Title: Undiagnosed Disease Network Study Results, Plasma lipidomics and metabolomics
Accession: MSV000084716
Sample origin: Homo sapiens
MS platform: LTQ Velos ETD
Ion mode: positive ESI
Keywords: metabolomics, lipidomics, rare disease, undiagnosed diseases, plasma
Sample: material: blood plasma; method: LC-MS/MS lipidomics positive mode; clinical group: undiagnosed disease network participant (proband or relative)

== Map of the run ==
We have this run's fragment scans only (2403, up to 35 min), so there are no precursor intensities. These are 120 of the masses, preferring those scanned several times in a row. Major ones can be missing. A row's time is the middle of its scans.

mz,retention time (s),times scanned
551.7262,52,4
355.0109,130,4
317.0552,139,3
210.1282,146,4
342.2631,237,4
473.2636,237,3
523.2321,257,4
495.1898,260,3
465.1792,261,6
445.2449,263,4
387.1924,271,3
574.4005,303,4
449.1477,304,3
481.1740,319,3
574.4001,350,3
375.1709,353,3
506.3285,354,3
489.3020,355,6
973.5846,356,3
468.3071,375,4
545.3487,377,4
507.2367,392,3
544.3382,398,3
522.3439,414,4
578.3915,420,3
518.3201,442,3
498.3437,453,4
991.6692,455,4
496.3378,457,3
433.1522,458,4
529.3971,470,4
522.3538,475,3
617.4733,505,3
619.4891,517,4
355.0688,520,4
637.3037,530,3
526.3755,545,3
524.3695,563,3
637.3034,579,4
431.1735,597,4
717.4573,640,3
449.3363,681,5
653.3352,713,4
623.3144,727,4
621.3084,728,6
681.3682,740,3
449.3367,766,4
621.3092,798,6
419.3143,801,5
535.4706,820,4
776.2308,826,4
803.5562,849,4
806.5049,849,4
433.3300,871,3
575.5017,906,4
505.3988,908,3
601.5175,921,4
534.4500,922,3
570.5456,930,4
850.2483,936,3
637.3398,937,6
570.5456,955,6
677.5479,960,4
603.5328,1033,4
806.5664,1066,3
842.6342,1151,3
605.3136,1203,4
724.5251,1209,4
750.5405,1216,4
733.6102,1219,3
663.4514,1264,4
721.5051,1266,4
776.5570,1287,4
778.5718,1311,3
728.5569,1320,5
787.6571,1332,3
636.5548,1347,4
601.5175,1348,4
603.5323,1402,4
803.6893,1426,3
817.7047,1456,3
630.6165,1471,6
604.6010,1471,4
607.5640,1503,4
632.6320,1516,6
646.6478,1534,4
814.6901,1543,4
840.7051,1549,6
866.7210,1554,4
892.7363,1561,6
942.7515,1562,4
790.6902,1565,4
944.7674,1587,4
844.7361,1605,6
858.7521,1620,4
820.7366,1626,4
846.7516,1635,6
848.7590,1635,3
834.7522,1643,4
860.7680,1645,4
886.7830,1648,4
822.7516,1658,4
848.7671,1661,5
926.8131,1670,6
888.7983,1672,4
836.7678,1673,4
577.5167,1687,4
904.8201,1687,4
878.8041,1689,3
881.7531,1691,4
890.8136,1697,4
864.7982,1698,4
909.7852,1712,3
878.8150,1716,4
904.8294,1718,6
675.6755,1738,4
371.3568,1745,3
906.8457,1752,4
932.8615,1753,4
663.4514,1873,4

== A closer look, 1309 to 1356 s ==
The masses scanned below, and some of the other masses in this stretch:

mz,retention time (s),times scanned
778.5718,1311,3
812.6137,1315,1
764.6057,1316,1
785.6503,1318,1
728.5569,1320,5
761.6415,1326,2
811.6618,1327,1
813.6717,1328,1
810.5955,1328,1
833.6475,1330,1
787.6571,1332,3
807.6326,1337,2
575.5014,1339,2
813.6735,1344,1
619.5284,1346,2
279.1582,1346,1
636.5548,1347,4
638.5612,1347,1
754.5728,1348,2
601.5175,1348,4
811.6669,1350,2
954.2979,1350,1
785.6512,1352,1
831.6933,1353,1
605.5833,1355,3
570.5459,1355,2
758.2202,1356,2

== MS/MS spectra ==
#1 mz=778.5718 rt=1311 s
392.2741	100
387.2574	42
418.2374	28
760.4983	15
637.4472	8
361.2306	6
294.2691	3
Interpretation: Tentative composition C45H81NO7P+.

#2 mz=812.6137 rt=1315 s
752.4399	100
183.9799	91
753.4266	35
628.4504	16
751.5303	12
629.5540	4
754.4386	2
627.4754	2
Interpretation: Tentative composition C46H87NO8P+. This scan alone may not settle the call. Much of the strong signal is not assigned to this ion.

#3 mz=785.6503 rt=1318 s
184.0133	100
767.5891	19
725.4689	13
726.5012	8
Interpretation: Likely the lipid SM 40:2;O2 (C45H89N2O6P, [M+H]+). This scan alone may not settle the call.

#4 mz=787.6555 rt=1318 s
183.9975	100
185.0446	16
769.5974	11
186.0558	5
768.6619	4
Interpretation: Tentative composition C45H90N2O6P+. What was isolated is the M+2 isotope of that ion.

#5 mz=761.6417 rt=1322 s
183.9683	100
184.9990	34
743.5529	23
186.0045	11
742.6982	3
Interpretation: Tentative composition C43H88N2O6P+. What was isolated is the M+2 isotope of that ion.

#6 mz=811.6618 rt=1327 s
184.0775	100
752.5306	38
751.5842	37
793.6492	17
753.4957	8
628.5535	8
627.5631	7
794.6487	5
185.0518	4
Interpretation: Tentative composition C45H93N2NaO6P+. This scan alone may not settle the call.

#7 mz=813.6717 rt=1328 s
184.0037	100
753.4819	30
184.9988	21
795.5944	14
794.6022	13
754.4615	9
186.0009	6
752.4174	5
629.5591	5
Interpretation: A weak lead: SM 42:3;O2, C47H91N2O6P, [M+H]+. What was isolated is the M+2 isotope of that ion.

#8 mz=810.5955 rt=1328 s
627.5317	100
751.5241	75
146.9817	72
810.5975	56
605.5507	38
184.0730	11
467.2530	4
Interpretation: Tentative composition C44H86NNaO8P+. This scan alone may not settle the call.
Peak assignments:
  810.5975 C44H86NNaO8P+ (precursor)
  751.5241 C41H77NaO8P+ loss of C3H9N
  605.5507 C39H73O4+
  146.9817 C2H5NaO4P+

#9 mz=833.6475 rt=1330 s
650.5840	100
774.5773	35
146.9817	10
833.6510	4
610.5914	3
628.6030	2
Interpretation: Likely the lipid SM 42:3;O2 (C47H91N2O6P, [M+Na]+).
Peak assignments:
  833.6510 C47H91N2NaO6P+ (precursor)
  774.5773 C44H82NNaO6P+ loss of C3H9N
  146.9817 C2H5NaO4P+

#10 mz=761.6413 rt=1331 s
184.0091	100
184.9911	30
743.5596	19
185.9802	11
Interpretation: Tentative composition C43H88N2O6P+. What was isolated is the M+2 isotope of that ion.

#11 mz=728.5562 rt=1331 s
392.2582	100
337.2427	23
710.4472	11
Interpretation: A weak lead: PE O-36:3, C41H78NO7P, [M+H]+. This scan alone may not settle the call.
Peak assignments:
  392.2582 C26H34NO2+

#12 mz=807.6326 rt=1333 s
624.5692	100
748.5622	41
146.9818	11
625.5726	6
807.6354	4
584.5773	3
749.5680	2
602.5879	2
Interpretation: A weak lead: SM 40:2;O2, C45H89N2O6P, [M+Na]+.
Peak assignments:
  807.6354 C45H89N2NaO6P+ (precursor)
  748.5622 C42H80NNaO6P+ loss of C3H9N
  146.9818 C2H5NaO4P+

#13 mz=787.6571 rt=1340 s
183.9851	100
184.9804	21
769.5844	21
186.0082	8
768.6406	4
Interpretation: Tentative composition C45H90N2O6P+. What was isolated is the M+2 isotope of that ion.

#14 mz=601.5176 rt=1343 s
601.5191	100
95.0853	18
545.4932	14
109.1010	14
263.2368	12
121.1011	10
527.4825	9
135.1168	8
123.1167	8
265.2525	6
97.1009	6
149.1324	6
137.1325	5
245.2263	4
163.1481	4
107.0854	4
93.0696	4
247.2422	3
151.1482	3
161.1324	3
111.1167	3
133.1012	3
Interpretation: Tentative composition C39H69O4+.
Peak assignments:
  601.5191 C39H69O4+ (precursor)
  545.4932 C36H65O3+ loss of C3H4O
  527.4825 C36H63O2+ loss of C3H6O2
  265.2525 C18H33O+
  263.2368 C18H31O+
  247.2422 C18H31+
  245.2263 C18H29+
  163.1481 C12H19+
  161.1324 C12H17+
  151.1482 C11H19+
  149.1324 C11H17+
  137.1325 C10H17+
  135.1168 C10H15+
  133.1012 C10H13+
  123.1167 C9H15+
  121.1011 C9H13+
  111.1167 C8H15+
  109.1010 C8H13+
  107.0854 C8H11+
  97.1009 C7H13+
  95.0853 C7H11+
  93.0696 C7H9+

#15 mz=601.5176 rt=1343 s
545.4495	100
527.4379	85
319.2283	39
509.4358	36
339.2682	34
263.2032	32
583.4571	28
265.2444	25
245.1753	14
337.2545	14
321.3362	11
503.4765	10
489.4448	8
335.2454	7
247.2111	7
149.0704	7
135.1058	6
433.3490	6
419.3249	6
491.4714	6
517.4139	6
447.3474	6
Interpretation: Tentative composition C39H69O4+. Much of the strong signal is not assigned to this ion.

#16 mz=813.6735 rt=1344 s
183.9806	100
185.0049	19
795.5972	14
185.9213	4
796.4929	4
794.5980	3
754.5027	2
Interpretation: Tentative composition C47H92N2O6P+. What was isolated is the M+2 isotope of that ion.

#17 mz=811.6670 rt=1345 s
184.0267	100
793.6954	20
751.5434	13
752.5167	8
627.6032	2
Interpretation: Tentative composition C47H92N2O6P+. This scan alone may not settle the call.

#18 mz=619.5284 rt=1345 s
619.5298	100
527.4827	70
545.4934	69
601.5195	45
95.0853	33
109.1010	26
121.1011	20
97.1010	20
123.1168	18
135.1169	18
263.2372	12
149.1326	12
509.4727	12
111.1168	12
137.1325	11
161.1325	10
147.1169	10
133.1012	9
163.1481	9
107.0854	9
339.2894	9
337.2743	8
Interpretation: Ion C39H71O5+, likely [M+H]+ of C39H70O5; structure open.
Peak assignments:
  619.5298 C39H71O5+ (precursor)
  601.5195 C39H69O4+ loss of H2O
  545.4934 C36H65O3+ loss of C3H6O2
  527.4827 C36H63O2+ loss of C3H8O3
  509.4727 C36H61O+
  339.2894 C21H39O3+
  337.2743 C21H37O3+
  263.2372 C18H31O+
  163.1481 C12H19+
  161.1325 C12H17+
  149.1326 C11H17+
  147.1169 C11H15+
  137.1325 C10H17+
  135.1169 C10H15+
  133.1012 C10H13+
  123.1168 C9H15+
  121.1011 C9H13+
  111.1168 C8H15+
  109.1010 C8H13+
  107.0854 C8H11+
  97.1010 C7H13+
  95.0853 C7H11+

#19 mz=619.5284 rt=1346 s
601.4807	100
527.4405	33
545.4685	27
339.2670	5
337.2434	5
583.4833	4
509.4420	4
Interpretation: The ion is C39H71O5+. This scan alone may not settle the call. Much of the strong signal is not assigned to this ion.

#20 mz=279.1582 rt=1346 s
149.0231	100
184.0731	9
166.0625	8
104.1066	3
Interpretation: [M+H]+ of C16H22O4; a weak lead is Dibutyl phthalate, CCCCOC(=O)c1ccccc1C(=O)OCCCC or something close to it.
Peak assignments:
  149.0231 C8H5O3+

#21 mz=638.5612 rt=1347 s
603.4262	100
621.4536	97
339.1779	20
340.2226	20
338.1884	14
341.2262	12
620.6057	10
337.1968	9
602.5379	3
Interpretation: Tentative composition C39H74NO5+. What was isolated is the M+2 isotope of that ion.

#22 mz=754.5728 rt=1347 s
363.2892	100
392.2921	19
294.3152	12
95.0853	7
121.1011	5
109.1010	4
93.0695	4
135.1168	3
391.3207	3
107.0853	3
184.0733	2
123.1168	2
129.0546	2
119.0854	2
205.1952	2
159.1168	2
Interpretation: The ion is C43H81NO7P+.
Peak assignments:
  392.2921 C20H43NO4P+
  363.2892 C23H39O3+
  294.3152 C20H40N+
  121.1011 C9H13+
  109.1010 C8H13+
  95.0853 C7H11+

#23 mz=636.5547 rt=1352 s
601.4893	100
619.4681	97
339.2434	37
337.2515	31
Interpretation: Elutes with scan 18, and the two masses fit one molecule, C39H70O5, as [M+H]+ there and [M+NH4]+ here. So this ion is probably C39H74NO5+.

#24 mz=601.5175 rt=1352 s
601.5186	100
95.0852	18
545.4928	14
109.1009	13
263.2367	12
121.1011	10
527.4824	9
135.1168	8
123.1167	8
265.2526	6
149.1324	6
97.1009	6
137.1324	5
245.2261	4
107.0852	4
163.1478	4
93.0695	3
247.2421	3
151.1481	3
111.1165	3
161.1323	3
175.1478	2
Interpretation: Tentative composition C39H69O4+.
Peak assignments:
  601.5186 C39H69O4+ (precursor)
  545.4928 C36H65O3+ loss of C3H4O
  527.4824 C36H63O2+ loss of C3H6O2
  265.2526 C18H33O+
  263.2367 C18H31O+
  247.2421 C18H31+
  245.2261 C18H29+
  175.1478 C13H19+
  163.1478 C12H19+
  161.1323 C12H17+
  151.1481 C11H19+
  149.1324 C11H17+
  137.1324 C10H17+
  135.1168 C10H15+
  123.1167 C9H15+
  121.1011 C9H13+
  111.1165 C8H15+
  109.1009 C8H13+
  107.0852 C8H11+
  97.1009 C7H13+
  95.0852 C7H11+
  93.0695 C7H9+

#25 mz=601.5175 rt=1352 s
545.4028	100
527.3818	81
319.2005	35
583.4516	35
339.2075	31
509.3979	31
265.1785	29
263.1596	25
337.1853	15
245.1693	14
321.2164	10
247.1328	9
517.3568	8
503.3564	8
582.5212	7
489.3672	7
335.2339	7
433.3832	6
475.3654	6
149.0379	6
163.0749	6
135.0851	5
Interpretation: Tentative composition C39H69O4+. This scan alone may not settle the call. Much of the strong signal is not assigned to this ion.

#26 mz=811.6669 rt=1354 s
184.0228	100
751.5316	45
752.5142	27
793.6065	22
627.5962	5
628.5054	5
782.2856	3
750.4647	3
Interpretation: Tentative composition C47H92N2O6P+. This scan alone may not settle the call.

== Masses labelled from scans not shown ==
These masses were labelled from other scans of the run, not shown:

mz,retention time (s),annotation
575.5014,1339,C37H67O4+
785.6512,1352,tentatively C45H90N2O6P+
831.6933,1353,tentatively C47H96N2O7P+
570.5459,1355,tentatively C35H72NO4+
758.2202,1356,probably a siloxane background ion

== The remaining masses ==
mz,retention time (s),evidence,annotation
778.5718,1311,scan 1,tentatively C45H81NO7P+
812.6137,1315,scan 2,tentatively C46H87NO8P+ (the spectrum may be mixed)
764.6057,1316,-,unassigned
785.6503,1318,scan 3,"likely SM 40:2;O2, C45H89N2O6P [M+H]+"
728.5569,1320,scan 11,"tentatively PE O-36:3, C41H78NO7P [M+H]+"
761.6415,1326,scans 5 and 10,perhaps an isotope peak of C43H88N2O6P+
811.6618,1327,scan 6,tentatively C45H93N2NaO6P+
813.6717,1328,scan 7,perhaps an isotope peak of C47H92N2O6P+
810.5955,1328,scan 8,tentatively C44H86NNaO8P+
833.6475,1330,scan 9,"likely SM 42:3;O2, C47H91N2O6P [M+Na]+"
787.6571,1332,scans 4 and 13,perhaps an isotope peak of C45H90N2O6P+
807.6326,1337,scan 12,"tentatively SM 40:2;O2, C45H89N2O6P [M+Na]+"
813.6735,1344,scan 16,perhaps an isotope peak of C47H92N2O6P+
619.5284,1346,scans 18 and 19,probably C39H70O5 [M+H]+
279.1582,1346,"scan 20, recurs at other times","tentatively Dibutyl phthalate or an isomer, C16H22O4 [M+H]+, usually a lab contaminant (perhaps background, or a peak's tail)"
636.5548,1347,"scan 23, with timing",probably [M+NH4]+ of the molecule that gives 619.5284 (C39H70O5)
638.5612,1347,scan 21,perhaps an isotope peak of C39H74NO5+
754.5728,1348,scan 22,C43H81NO7P+
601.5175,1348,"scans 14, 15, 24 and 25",tentatively C39H69O4+
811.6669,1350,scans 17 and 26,tentatively C47H92N2O6P+
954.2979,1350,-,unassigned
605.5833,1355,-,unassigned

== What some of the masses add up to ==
- At 1346 s, 2 masses probably come from one molecule, C39H70O5: 619.5284 [M+H]+ and 636.5548 [M+NH4]+.